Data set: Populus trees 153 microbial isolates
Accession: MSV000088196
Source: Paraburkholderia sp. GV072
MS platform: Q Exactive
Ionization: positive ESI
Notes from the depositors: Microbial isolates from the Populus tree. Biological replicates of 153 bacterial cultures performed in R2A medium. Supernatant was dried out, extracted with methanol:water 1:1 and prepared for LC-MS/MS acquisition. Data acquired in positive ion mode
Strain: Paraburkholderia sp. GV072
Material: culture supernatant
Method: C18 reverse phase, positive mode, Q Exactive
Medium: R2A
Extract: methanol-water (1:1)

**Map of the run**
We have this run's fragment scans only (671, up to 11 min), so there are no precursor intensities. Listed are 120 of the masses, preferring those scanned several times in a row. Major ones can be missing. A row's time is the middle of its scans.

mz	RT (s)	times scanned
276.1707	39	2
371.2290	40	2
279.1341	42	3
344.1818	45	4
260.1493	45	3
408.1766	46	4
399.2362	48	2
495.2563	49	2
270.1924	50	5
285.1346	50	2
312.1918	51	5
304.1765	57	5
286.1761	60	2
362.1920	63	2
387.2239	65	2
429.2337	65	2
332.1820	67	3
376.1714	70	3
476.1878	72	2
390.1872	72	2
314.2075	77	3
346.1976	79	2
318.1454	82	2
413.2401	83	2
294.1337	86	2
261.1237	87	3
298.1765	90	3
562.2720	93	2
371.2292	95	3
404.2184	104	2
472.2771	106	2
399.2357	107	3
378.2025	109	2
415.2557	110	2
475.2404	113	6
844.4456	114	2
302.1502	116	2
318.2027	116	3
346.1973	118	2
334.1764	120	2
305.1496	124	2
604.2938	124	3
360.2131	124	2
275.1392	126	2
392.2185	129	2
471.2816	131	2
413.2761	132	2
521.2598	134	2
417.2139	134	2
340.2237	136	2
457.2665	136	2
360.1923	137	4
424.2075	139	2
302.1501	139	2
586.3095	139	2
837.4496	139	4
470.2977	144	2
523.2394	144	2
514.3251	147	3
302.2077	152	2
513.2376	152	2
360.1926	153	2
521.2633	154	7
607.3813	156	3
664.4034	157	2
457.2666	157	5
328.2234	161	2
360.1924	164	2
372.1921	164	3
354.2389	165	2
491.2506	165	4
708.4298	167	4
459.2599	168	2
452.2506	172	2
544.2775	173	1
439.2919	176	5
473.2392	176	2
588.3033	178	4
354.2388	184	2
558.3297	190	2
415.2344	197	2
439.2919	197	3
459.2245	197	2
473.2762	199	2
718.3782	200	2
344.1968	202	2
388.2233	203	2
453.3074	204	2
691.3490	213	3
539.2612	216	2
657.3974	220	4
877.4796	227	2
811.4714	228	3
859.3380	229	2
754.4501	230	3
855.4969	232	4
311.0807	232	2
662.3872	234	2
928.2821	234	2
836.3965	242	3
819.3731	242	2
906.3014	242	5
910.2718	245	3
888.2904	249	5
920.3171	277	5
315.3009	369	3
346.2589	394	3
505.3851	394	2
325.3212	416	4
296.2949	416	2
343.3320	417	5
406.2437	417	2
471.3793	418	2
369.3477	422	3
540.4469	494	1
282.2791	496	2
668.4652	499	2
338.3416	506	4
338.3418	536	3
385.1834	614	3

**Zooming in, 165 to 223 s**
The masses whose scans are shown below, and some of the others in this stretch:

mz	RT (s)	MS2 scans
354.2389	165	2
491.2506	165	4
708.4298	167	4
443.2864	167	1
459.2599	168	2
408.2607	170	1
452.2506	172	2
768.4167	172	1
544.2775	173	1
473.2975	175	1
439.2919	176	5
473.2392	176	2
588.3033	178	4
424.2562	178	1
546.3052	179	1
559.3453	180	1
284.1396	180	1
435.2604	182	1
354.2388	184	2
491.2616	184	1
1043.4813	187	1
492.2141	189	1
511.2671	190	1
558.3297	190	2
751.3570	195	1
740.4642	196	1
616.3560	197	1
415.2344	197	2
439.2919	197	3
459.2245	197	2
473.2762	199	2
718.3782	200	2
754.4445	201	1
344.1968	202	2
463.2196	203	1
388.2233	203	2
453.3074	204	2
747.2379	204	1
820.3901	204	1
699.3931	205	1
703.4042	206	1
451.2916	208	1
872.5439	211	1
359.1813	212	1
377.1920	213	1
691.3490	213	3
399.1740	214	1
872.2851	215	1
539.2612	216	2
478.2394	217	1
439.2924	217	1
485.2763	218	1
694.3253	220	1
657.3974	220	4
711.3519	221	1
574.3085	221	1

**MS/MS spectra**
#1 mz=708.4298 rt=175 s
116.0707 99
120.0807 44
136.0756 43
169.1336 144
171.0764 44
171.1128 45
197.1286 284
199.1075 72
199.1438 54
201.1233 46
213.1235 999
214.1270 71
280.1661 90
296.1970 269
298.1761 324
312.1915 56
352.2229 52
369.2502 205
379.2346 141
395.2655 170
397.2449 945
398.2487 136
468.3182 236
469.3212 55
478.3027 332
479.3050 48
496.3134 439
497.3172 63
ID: Likely CC(C)C(NC(=O)C(NC(=O)C1CCCN1C(=O)C(N)C(C)O)C(C)C)C(=O)NC(C(=O)N1CCCC1C(=O)N1CCCC1C(=O)O)C(C)C or a close isomer (C34H57N7O9, [M+H]+). Confidence 0.80. Class: Polypeptides.
Peak formulas, by exact mass:
m/z 496.3134 C24H42N5O6+
m/z 379.2346 C19H31N4O4+
m/z 369.2502 C18H33N4O4+
m/z 352.2229 C18H30N3O4+
m/z 312.1915 C15H26N3O4+
m/z 298.1761 C14H24N3O4+
m/z 296.1970 C15H26N3O3+
m/z 280.1661 C14H22N3O3+
m/z 213.1235 C10H17N2O3+
m/z 201.1233 C9H17N2O3+
m/z 199.1438 C10H19N2O2+
m/z 199.1075 C9H15N2O3+
m/z 197.1286 C10H17N2O2+
m/z 171.1128 C8H15N2O2+
m/z 171.0764 C7H11N2O3+
m/z 169.1336 C9H17N2O+
m/z 136.0756 C8H10NO+
m/z 116.0707 C5H10NO2+

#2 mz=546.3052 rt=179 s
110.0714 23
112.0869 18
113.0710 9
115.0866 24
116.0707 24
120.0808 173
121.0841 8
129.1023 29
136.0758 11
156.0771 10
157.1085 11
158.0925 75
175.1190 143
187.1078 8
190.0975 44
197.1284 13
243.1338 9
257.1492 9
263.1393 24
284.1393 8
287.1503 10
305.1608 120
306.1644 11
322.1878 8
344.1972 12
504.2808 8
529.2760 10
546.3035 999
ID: Tentative formulas, best first: C23H41FN7O7+, score 0.59. Top candidate: [M+H]+ of C23H40FN7O7. If C23H41FN7O7+: fragment formulas: 284.1393 C16H18N3O2+, 263.1393 C14H19N2O3+, 257.1492 C12H21N2O4+, 243.1338 C11H19N2O4+, 197.1284 C10H17N2O2+, 190.0975 C10H12N3O+, 187.1078 C8H15N2O3+, 175.1190 C6H15N4O2+, 158.0925 C6H12N3O2+, 157.1085 C6H13N4O+, 136.0758 C8H10NO+, 116.0707 C5H10NO2+, 115.0866 C5H11N2O+, 113.0710 C5H9N2O+, 112.0869 C5H10N3+, 110.0714 C5H8N3+.

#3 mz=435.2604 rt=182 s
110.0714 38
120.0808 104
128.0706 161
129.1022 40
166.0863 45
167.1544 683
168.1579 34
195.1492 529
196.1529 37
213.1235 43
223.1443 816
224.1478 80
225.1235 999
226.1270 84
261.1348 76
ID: Ion C22H35N4O5+, likely [M+H]+ of C22H34N4O5; structure open. Confidence 0.81.
Peak formulas, by exact mass:
m/z 261.1348 C13H17N4O2+
m/z 225.1235 C11H17N2O3+
m/z 223.1443 C12H19N2O2+
m/z 213.1235 C10H17N2O3+
m/z 195.1492 C11H19N2O+
m/z 167.1544 C10H19N2+
m/z 166.0863 C9H12NO2+
m/z 128.0706 C6H10NO2+

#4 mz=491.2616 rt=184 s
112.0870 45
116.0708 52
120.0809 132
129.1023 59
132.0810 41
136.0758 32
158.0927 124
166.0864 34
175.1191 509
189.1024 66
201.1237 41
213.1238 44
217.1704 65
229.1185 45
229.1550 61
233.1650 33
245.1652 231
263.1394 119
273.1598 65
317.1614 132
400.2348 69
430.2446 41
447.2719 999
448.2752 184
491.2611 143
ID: Ion C23H35N6O6+, likely [M+H]+ of C23H34N6O6; structure open. Confidence 0.90.
Peak formulas, by exact mass:
m/z 491.2611 C23H35N6O6+ (precursor)
m/z 447.2719 C22H35N6O4+ (loss of CO2)
m/z 430.2446 C22H32N5O4+ (loss of CH3NO2)
m/z 400.2348 C21H30N5O3+ (loss of C2H5NO3)
m/z 317.1614 C16H21N4O3+
m/z 273.1598 C16H21N2O2+
m/z 263.1394 C14H19N2O3+
m/z 245.1652 C15H21N2O+
m/z 229.1550 C11H21N2O3+
m/z 229.1185 C10H17N2O4+
m/z 217.1704 C14H21N2+
m/z 213.1238 C10H17N2O3+
m/z 201.1237 C9H17N2O3+
m/z 189.1024 C11H13N2O+
m/z 175.1191 C6H15N4O2+
m/z 158.0927 C6H12N3O2+
m/z 132.0810 C9H10N+
m/z 116.0708 C5H10NO2+
m/z 112.0870 C5H10N3+

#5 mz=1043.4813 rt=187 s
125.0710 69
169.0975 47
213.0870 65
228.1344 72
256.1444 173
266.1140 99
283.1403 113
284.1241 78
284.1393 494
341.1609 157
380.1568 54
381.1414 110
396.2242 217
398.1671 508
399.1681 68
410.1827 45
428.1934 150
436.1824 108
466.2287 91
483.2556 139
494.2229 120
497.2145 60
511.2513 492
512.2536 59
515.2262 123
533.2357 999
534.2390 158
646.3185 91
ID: Ion C50H71N6O18+, likely [2M+H]+ of C25H35N3O9; structure open. This ion alone may not settle the call. Confidence 0.75.
Peak formulas, by exact mass:
m/z 646.3185 C29H48N3O13+
m/z 381.1414 C16H21N4O7+
m/z 284.1393 C16H18N3O2+
m/z 284.1241 C12H18N3O5+
m/z 283.1403 C12H19N4O4+
m/z 266.1140 C12H16N3O4+
m/z 256.1444 C15H18N3O+
m/z 228.1344 C10H18N3O3+
m/z 213.0870 C9H13N2O4+
m/z 169.0975 C8H13N2O2+
m/z 125.0710 C6H9N2O+

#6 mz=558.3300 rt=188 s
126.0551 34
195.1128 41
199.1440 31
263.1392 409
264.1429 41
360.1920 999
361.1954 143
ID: Likely CC(C)C(N)C(=O)NC(C(=O)N1CCCC1C(=O)N1CCCC1C(=O)NC(Cc1ccccc1)C(=O)O)C(C)C or a close isomer (C29H43N5O6, [M+H]+). Confidence 0.78. Class: Polypeptides.
Peak formulas, by exact mass:
m/z 360.1920 C19H26N3O4+
m/z 263.1392 C14H19N2O3+
m/z 195.1128 C10H15N2O2+

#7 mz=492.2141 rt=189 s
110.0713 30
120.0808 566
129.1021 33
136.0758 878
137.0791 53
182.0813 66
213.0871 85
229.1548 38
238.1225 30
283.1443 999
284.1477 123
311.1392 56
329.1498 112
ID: [M+H]+ of C27H29N3O6; a weak lead is Tyr-Phe-Tyr, NC(Cc1ccc(O)cc1)C(=O)NC(Cc1ccccc1)C(=O)NC(Cc1ccc(O)cc1)C(=O)O or something close to it. Confidence 0.52. Class: Polypeptides.
Peak formulas, by exact mass:
m/z 329.1498 C18H21N2O4+
m/z 311.1392 C18H19N2O3+
m/z 283.1443 C17H19N2O2+
m/z 213.0871 C9H13N2O4+
m/z 182.0813 C9H12NO3+
m/z 136.0758 C8H10NO+
Structure candidates for C27H29N3O6 [M+H]+, most likely first:
Tyr-Phe-Tyr, NC(Cc1ccc(O)cc1)C(=O)NC(Cc1ccccc1)C(=O)NC(Cc1ccc(O)cc1)C(=O)O: 0.27
Phe-Tyr-Tyr, NC(Cc1ccccc1)C(=O)NC(Cc1ccc(O)cc1)C(=O)NC(Cc1ccc(O)cc1)C(=O)O: 0.09
something else: 0.64

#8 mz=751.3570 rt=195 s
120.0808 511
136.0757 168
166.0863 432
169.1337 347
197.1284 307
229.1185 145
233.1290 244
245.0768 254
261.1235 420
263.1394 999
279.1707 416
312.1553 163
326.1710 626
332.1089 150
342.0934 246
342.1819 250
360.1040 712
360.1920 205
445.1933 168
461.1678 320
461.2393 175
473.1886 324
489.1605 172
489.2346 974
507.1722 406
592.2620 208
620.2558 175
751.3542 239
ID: Fragments with one fitting formula: 169.1337 C9H17N2O+, 136.0757 C8H10NO+.

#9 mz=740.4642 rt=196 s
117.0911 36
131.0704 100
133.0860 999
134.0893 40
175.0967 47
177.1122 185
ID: Likely HO-PEG16-OH, OCCOCCOCCOCCOCCOCCOCCOCCOCCOCCOCCOCCOCCOCCOCCOCCO or a close isomer (C32H66O17, [M+NH4]+). Confidence 0.75. Class: Organooxygen compounds.
Peak formulas, by exact mass:
m/z 177.1122 C8H17O4+
m/z 175.0967 C8H15O4+
m/z 133.0860 C6H13O3+
m/z 131.0704 C6H11O3+
Structure candidates for C32H66O17 [M+NH4]+, most likely first:
HO-PEG16-OH, OCCOCCOCCOCCOCCOCCOCCOCCOCCOCCOCCOCCOCCOCCOCCOCCO: 0.48
CCOC(O)COCCOCCOCCOCCOCCOCCOCCOCCOCCOCCOCCOCCOCCOCCO: 0.03
something else: 0.49

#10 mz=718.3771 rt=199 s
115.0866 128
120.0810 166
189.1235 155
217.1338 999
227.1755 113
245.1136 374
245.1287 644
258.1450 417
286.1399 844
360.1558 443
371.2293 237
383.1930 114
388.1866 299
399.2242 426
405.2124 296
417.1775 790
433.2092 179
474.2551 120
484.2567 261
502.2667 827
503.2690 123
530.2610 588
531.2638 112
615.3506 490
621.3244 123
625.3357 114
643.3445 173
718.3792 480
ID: Precursor loses C2H5NO2 to 643.3445. Fragments with one fitting formula: 115.0866 C5H11N2O+.

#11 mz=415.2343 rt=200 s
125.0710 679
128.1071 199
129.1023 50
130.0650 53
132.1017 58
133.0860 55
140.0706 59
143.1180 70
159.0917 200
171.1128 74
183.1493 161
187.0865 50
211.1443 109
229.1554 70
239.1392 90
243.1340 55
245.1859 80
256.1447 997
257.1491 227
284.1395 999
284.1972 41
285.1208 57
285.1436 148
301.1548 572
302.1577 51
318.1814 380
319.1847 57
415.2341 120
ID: [M+H]+ of C22H30N4O4; a weak lead is CCC(C)C(NC(=O)C(Cc1c[nH]c2ccccc12)NC(=O)C1CCCN1)C(=O)O or something close to it. Confidence 0.51. Class: Carboxylic acids and derivatives.
Peak formulas, by exact mass:
m/z 415.2341 C22H31N4O4+ (precursor)
m/z 318.1814 C17H24N3O3+ (loss of C5H7NO)
m/z 301.1548 C17H21N2O3+
m/z 284.1972 C14H26N3O3+
m/z 284.1395 C16H18N3O2+
m/z 256.1447 C15H18N3O+
m/z 245.1859 C12H25N2O3+
m/z 243.1340 C11H19N2O4+
m/z 239.1392 C12H19N2O3+
m/z 229.1554 C11H21N2O3+
m/z 211.1443 C11H19N2O2+
m/z 187.0865 C11H11N2O+
m/z 183.1493 C10H19N2O+
m/z 171.1128 C8H15N2O2+
m/z 159.0917 C10H11N2+
m/z 143.1180 C7H15N2O+
m/z 140.0706 C7H10NO2+
m/z 132.1017 C6H14NO2+
m/z 130.0650 C9H8N+
m/z 128.1071 C7H14NO+
m/z 125.0710 C6H9N2O+

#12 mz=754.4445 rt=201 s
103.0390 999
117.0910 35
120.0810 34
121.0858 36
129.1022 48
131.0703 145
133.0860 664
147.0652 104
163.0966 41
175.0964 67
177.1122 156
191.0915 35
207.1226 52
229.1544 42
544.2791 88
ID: Ion C32H68NO18+, likely [M+NH4]+ of C32H64O18; structure open. Confidence 0.86.
Peak formulas, by exact mass:
m/z 207.1226 C9H19O5+
m/z 177.1122 C8H17O4+
m/z 175.0964 C8H15O4+
m/z 163.0966 C7H15O4+
m/z 147.0652 C6H11O4+
m/z 133.0860 C6H13O3+
m/z 131.0703 C6H11O3+
m/z 103.0390 C4H7O3+

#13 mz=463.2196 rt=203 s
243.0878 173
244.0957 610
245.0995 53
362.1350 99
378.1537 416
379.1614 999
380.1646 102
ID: No annotation.

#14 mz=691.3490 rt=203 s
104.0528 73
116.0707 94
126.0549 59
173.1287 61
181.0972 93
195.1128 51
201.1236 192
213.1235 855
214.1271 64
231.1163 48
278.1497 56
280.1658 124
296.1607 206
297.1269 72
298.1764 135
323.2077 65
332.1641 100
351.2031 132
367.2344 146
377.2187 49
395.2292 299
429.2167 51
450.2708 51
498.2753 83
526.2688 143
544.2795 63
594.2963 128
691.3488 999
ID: Tentative composition C33H51N6O8S+. Confidence 0.70.
Peak formulas, by exact mass:
m/z 691.3488 C33H51N6O8S+ (precursor)
m/z 594.2963 C28H44N5O7S+ (loss of C5H7NO)
m/z 429.2167 C19H33N4O5S+
m/z 395.2292 C19H31N4O5+
m/z 298.1764 C14H24N3O4+
m/z 296.1607 C14H22N3O4+
m/z 280.1658 C14H22N3O3+
m/z 278.1497 C14H20N3O3+
m/z 213.1235 C10H17N2O3+
m/z 201.1236 C9H17N2O3+
m/z 195.1128 C10H15N2O2+
m/z 181.0972 C9H13N2O2+
m/z 173.1287 C8H17N2O2+
m/z 126.0549 C6H8NO2+
m/z 116.0707 C5H10NO2+
m/z 104.0528 C4H10NS+

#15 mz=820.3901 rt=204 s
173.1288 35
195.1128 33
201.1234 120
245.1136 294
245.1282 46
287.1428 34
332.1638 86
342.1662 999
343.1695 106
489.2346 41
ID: Tentative composition C38H58N7O11S+. Confidence 0.72.
Peak formulas, by exact mass:
m/z 245.1282 C14H17N2O2+
m/z 245.1136 C10H17N2O5+
m/z 201.1234 C9H17N2O3+

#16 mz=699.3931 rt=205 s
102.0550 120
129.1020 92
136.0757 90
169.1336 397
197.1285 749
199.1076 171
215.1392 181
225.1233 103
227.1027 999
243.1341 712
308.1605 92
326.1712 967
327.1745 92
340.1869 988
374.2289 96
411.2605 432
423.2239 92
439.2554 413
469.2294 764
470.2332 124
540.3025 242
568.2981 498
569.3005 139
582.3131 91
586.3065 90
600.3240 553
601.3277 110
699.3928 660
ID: Ion C32H55N6O11+, likely [M+H]+ of C32H54N6O11; structure open. Confidence 0.87.
Peak formulas, by exact mass:
m/z 699.3928 C32H55N6O11+ (precursor)
m/z 600.3240 C27H46N5O10+ (loss of C5H9NO)
m/z 586.3065 C26H44N5O10+
m/z 582.3131 C27H44N5O9+
m/z 568.2981 C26H42N5O9+
m/z 540.3025 C25H42N5O8+
m/z 469.2294 C21H33N4O8+
m/z 374.2289 C17H32N3O6+
m/z 340.1869 C16H26N3O5+
m/z 326.1712 C15H24N3O5+
m/z 308.1605 C15H22N3O4+
m/z 243.1341 C11H19N2O4+
m/z 227.1027 C10H15N2O4+
m/z 225.1233 C11H17N2O3+
m/z 215.1392 C10H19N2O3+
m/z 199.1076 C9H15N2O3+
m/z 197.1285 C10H17N2O2+
m/z 169.1336 C9H17N2O+
m/z 136.0757 C8H10NO+
m/z 102.0550 C4H8NO2+

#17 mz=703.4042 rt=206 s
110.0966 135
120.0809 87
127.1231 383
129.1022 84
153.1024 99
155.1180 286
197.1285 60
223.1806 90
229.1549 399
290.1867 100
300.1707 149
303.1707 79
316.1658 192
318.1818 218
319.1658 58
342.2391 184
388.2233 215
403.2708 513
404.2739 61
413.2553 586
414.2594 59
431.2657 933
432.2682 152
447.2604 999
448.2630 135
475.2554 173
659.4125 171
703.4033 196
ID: Fragments with one fitting formula: 155.1180 C8H15N2O+, 153.1024 C8H13N2O+, 127.1231 C7H15N2+, 110.0966 C7H12N+.

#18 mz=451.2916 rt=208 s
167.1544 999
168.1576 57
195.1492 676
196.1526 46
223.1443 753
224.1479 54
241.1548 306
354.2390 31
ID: Tentative composition C23H39N4O5+. Confidence 0.73.
Peak formulas, by exact mass:
m/z 241.1548 C12H21N2O3+
m/z 223.1443 C12H19N2O2+
m/z 195.1492 C11H19N2O+
m/z 167.1544 C10H19N2+

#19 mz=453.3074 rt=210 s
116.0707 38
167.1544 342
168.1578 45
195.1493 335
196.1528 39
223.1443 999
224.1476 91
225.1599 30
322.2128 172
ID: Tentative composition C23H41N4O5+. Confidence 0.55.
Peak formulas, by exact mass:
m/z 322.2128 C17H28N3O3+
m/z 223.1443 C12H19N2O2+
m/z 195.1493 C11H19N2O+
m/z 167.1544 C10H19N2+

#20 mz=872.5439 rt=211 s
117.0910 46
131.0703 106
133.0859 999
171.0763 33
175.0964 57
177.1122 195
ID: Ion C38H82NO20+, likely [M+NH4]+ of C38H78O20; structure open. Confidence 0.88. Class: Organooxygen compounds.
Peak formulas, by exact mass:
m/z 177.1122 C8H17O4+
m/z 175.0964 C8H15O4+
m/z 133.0859 C6H13O3+
m/z 131.0703 C6H11O3+
m/z 117.0910 C6H13O2+
Structure candidates for C38H78O20 [M+NH4]+, most likely first:
OCCOCCOCCOCCOCCOCCOCCOCCOCCOCCOCCOCCOCCOCCOCCOCCOCCOCCOCCO: 0.47
something else: 0.53

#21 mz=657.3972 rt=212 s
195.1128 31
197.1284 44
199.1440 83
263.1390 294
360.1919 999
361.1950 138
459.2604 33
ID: Likely CC(C)C(N)C(=O)NC(C(=O)NC(C(=O)N1CCCC1C(=O)N1CCCC1C(=O)NC(Cc1ccccc1)C(=O)O)C(C)C)C(C)C or a close isomer (C34H52N6O7, [M+H]+). Confidence 0.72. Class: Polypeptides.
Peak formulas, by exact mass:
m/z 360.1919 C19H26N3O4+
m/z 263.1390 C14H19N2O3+
m/z 199.1440 C10H19N2O2+
m/z 197.1284 C10H17N2O2+

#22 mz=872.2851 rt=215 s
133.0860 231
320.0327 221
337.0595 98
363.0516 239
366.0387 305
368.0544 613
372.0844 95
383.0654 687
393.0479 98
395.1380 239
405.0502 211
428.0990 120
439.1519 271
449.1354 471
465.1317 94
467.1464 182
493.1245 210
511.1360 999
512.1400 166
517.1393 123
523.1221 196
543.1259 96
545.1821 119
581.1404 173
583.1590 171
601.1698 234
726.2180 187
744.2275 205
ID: Fragments with one fitting formula: 133.0860 C6H13O3+.

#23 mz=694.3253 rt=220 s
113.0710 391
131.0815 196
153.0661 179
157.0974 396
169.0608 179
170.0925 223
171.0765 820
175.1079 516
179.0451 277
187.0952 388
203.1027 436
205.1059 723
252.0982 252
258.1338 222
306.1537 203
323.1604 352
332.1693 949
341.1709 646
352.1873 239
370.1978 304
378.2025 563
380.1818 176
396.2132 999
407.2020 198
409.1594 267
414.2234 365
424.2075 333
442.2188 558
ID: Fragments with one fitting formula: 171.0765 C7H11N2O3+, 170.0925 C7H12N3O2+, 169.0608 C7H9N2O3+, 157.0974 C7H13N2O2+, 153.0661 C7H9N2O2+, 131.0815 C5H11N2O2+, 113.0710 C5H9N2O+.

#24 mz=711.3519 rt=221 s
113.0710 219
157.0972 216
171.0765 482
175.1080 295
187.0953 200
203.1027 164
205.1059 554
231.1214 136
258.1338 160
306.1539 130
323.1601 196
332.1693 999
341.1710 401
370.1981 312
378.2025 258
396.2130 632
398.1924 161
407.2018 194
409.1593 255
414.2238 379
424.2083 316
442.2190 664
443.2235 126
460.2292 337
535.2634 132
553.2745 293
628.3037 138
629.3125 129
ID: Fragments with one fitting formula: 171.0765 C7H11N2O3+, 157.0972 C7H13N2O2+, 113.0710 C5H9N2O+.

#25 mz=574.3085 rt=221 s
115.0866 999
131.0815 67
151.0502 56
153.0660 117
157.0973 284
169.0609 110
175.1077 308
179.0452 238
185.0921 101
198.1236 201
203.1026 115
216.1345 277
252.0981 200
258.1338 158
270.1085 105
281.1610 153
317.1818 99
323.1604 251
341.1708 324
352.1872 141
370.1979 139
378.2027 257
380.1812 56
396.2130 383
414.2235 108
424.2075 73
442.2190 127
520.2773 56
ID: Ion C25H44N5O10+, likely [M+H]+ of C25H43N5O10; structure open. Confidence 0.87.
Peak formulas, by exact mass:
m/z 520.2773 C25H38N5O7+ (loss of 3 H2O)
m/z 442.2190 C20H32N3O8+
m/z 424.2075 C20H30N3O7+
m/z 414.2235 C19H32N3O7+
m/z 396.2130 C19H30N3O6+
m/z 380.1812 C18H26N3O6+
m/z 378.2027 C19H28N3O5+
m/z 370.1979 C17H28N3O6+
m/z 352.1872 C17H26N3O5+
m/z 341.1708 C16H25N2O6+
m/z 323.1604 C16H23N2O5+
m/z 317.1818 C13H25N4O5+
m/z 281.1610 C13H21N4O3+
m/z 270.1085 C11H16N3O5+
m/z 258.1338 C12H20NO5+
m/z 252.0981 C11H14N3O4+
m/z 216.1345 C9H18N3O3+
m/z 203.1026 C8H15N2O4+
m/z 198.1236 C9H16N3O2+
m/z 185.0921 C8H13N2O3+
m/z 179.0452 C8H7N2O3+
m/z 175.1077 C7H15N2O3+
m/z 169.0609 C7H9N2O3+
m/z 157.0973 C7H13N2O2+
m/z 153.0660 C7H9N2O2+
m/z 151.0502 C7H7N2O2+
m/z 131.0815 C5H11N2O2+
m/z 115.0866 C5H11N2O+

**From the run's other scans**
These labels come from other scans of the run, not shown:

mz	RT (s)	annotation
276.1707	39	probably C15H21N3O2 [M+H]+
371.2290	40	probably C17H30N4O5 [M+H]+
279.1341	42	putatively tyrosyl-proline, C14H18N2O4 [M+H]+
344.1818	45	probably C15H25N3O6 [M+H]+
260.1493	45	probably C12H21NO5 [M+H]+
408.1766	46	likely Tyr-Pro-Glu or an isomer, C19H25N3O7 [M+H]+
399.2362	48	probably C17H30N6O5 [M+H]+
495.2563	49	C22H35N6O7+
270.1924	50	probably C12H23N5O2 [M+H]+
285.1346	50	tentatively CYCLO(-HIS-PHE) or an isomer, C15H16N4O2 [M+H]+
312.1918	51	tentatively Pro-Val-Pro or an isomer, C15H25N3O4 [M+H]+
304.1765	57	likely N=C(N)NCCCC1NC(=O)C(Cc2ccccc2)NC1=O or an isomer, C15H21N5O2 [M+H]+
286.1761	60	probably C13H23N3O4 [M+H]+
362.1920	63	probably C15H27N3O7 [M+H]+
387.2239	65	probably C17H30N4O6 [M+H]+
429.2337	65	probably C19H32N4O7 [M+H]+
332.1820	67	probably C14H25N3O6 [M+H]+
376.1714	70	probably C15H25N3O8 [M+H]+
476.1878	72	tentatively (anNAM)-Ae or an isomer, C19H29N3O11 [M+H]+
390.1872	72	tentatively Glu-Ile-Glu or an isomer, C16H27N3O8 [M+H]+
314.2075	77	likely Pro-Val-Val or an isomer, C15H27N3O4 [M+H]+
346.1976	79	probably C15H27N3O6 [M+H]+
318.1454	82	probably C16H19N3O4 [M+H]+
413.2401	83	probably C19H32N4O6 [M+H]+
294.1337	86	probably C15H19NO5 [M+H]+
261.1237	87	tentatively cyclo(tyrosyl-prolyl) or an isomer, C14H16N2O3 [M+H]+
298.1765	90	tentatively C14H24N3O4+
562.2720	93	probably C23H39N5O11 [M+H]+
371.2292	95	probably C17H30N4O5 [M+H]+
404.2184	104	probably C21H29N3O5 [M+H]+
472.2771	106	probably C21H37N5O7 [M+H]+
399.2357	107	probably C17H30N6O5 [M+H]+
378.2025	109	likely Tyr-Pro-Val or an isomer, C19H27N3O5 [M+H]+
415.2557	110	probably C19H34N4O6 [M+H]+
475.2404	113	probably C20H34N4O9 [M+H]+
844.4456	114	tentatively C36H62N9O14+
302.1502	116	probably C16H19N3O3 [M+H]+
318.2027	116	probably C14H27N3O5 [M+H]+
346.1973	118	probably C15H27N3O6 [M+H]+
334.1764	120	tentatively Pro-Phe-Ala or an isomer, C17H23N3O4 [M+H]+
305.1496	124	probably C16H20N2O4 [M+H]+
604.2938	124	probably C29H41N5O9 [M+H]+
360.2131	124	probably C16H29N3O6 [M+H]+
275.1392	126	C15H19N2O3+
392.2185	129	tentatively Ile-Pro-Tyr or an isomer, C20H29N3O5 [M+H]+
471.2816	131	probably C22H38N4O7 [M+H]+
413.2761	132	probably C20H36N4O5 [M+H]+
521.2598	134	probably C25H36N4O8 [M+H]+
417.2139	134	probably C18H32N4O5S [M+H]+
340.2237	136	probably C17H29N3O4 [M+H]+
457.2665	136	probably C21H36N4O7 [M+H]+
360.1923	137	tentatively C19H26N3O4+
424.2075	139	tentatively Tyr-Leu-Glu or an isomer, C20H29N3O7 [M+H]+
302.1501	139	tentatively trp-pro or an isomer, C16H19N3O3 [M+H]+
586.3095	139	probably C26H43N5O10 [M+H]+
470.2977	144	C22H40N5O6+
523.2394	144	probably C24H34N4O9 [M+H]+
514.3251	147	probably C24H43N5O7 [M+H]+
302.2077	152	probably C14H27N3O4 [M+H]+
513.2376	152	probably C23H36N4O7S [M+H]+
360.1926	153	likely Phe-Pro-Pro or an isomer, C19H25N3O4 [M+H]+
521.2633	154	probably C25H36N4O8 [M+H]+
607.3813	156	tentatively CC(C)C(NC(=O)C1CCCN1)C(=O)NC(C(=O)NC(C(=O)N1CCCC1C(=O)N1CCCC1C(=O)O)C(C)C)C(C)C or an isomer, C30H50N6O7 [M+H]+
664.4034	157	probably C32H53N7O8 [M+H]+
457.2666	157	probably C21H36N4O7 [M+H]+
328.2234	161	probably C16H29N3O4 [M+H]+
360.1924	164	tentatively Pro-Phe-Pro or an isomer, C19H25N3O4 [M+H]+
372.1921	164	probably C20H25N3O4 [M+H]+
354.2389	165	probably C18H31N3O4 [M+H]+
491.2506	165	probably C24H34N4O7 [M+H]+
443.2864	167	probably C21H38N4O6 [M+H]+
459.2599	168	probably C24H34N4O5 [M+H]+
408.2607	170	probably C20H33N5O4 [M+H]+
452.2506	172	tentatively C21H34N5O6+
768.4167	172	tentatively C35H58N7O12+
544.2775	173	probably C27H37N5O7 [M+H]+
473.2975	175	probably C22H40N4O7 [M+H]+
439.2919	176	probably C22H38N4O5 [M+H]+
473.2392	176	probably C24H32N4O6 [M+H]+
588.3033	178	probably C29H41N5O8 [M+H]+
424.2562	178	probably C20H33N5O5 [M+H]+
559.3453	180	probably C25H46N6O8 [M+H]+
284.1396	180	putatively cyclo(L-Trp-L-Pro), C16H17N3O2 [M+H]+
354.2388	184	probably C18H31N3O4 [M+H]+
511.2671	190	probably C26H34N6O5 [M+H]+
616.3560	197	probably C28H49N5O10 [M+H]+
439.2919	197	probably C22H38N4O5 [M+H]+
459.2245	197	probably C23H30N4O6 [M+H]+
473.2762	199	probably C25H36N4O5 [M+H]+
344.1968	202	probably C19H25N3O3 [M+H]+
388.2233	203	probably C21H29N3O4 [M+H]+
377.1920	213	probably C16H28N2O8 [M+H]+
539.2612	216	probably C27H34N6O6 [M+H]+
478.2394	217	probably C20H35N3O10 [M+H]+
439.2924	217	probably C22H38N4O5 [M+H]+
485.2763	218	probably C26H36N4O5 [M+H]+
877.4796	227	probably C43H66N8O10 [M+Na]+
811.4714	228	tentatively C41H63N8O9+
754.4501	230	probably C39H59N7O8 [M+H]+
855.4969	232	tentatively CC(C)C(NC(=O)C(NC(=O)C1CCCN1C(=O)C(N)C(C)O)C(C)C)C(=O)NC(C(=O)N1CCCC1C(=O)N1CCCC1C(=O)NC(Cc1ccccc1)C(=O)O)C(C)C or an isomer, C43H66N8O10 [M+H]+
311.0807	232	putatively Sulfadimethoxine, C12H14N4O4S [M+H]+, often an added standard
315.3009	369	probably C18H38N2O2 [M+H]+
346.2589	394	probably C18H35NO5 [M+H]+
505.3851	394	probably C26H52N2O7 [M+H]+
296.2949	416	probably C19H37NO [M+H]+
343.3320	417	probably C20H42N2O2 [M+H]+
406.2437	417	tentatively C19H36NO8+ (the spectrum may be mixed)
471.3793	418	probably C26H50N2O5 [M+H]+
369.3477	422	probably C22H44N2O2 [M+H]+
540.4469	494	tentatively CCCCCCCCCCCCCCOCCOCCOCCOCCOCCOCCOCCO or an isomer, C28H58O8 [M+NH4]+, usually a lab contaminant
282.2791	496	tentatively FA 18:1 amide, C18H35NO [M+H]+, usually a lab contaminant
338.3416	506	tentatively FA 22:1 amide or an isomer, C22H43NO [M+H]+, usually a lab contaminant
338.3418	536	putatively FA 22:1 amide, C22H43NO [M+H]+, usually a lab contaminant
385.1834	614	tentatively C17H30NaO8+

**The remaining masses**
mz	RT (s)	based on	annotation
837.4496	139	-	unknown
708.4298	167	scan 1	likely CC(C)C(NC(=O)C(NC(=O)C1CCCN1C(=O)C(N)C(C)O)C(C)C)C(=O)NC(C(=O)N1CCCC1C(=O)N1CCCC1C(=O)O)C(C)C or an isomer, C34H57N7O9 [M+H]+
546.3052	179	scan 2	unknown
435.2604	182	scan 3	probably C22H34N4O5 [M+H]+
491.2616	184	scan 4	probably C23H34N6O6 [M+H]+
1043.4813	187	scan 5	probably C25H35N3O9 [2M+H]+
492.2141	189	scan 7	tentatively Tyr-Phe-Tyr or an isomer, C27H29N3O6 [M+H]+
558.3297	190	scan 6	likely CC(C)C(N)C(=O)NC(C(=O)N1CCCC1C(=O)N1CCCC1C(=O)NC(Cc1ccccc1)C(=O)O)C(C)C or an isomer, C29H43N5O6 [M+H]+
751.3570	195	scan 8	unknown
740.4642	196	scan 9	likely HO-PEG16-OH or an isomer, C32H66O17 [M+NH4]+, usually a lab contaminant
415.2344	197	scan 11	tentatively CCC(C)C(NC(=O)C(Cc1c[nH]c2ccccc12)NC(=O)C1CCCN1)C(=O)O or an isomer, C22H30N4O4 [M+H]+
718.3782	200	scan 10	unknown
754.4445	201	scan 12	probably C32H64O18 [M+NH4]+
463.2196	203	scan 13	unknown
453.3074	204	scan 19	tentatively C23H41N4O5+
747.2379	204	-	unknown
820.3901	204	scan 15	tentatively C38H58N7O11S+
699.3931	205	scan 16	probably C32H54N6O11 [M+H]+
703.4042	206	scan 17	unknown
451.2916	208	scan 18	tentatively C23H39N4O5+
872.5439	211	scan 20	probably C38H78O20 [M+NH4]+
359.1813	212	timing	probably [M+H-H2O]+ of the molecule that gives 377.1920 (C16H28N2O8)
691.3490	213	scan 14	tentatively C33H51N6O8S+
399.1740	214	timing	probably [M+Na]+ of the molecule that gives 377.1920 (C16H28N2O8)
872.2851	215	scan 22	unknown
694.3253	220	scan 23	unknown
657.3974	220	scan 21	likely CC(C)C(N)C(=O)NC(C(=O)NC(C(=O)N1CCCC1C(=O)N1CCCC1C(=O)NC(Cc1ccccc1)C(=O)O)C(C)C)C(C)C or an isomer, C34H52N6O7 [M+H]+
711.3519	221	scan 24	unknown
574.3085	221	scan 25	probably C25H43N5O10 [M+H]+
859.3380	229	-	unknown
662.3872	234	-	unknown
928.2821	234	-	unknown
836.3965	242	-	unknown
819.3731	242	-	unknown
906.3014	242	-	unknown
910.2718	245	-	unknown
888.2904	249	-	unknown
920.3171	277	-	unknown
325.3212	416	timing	probably [M+H-H2O]+ of the molecule that gives 343.3320 (C20H42N2O2)
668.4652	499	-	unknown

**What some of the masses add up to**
- At 213 s, 3 masses probably come from one molecule, C16H28N2O8: 377.1920 [M+H]+, 399.1740 [M+Na]+ and 359.1813 [M+H-H2O]+.
- At 417 s, 2 masses probably come from one molecule, C20H42N2O2: 343.3320 [M+H]+ and 325.3212 [M+H-H2O]+.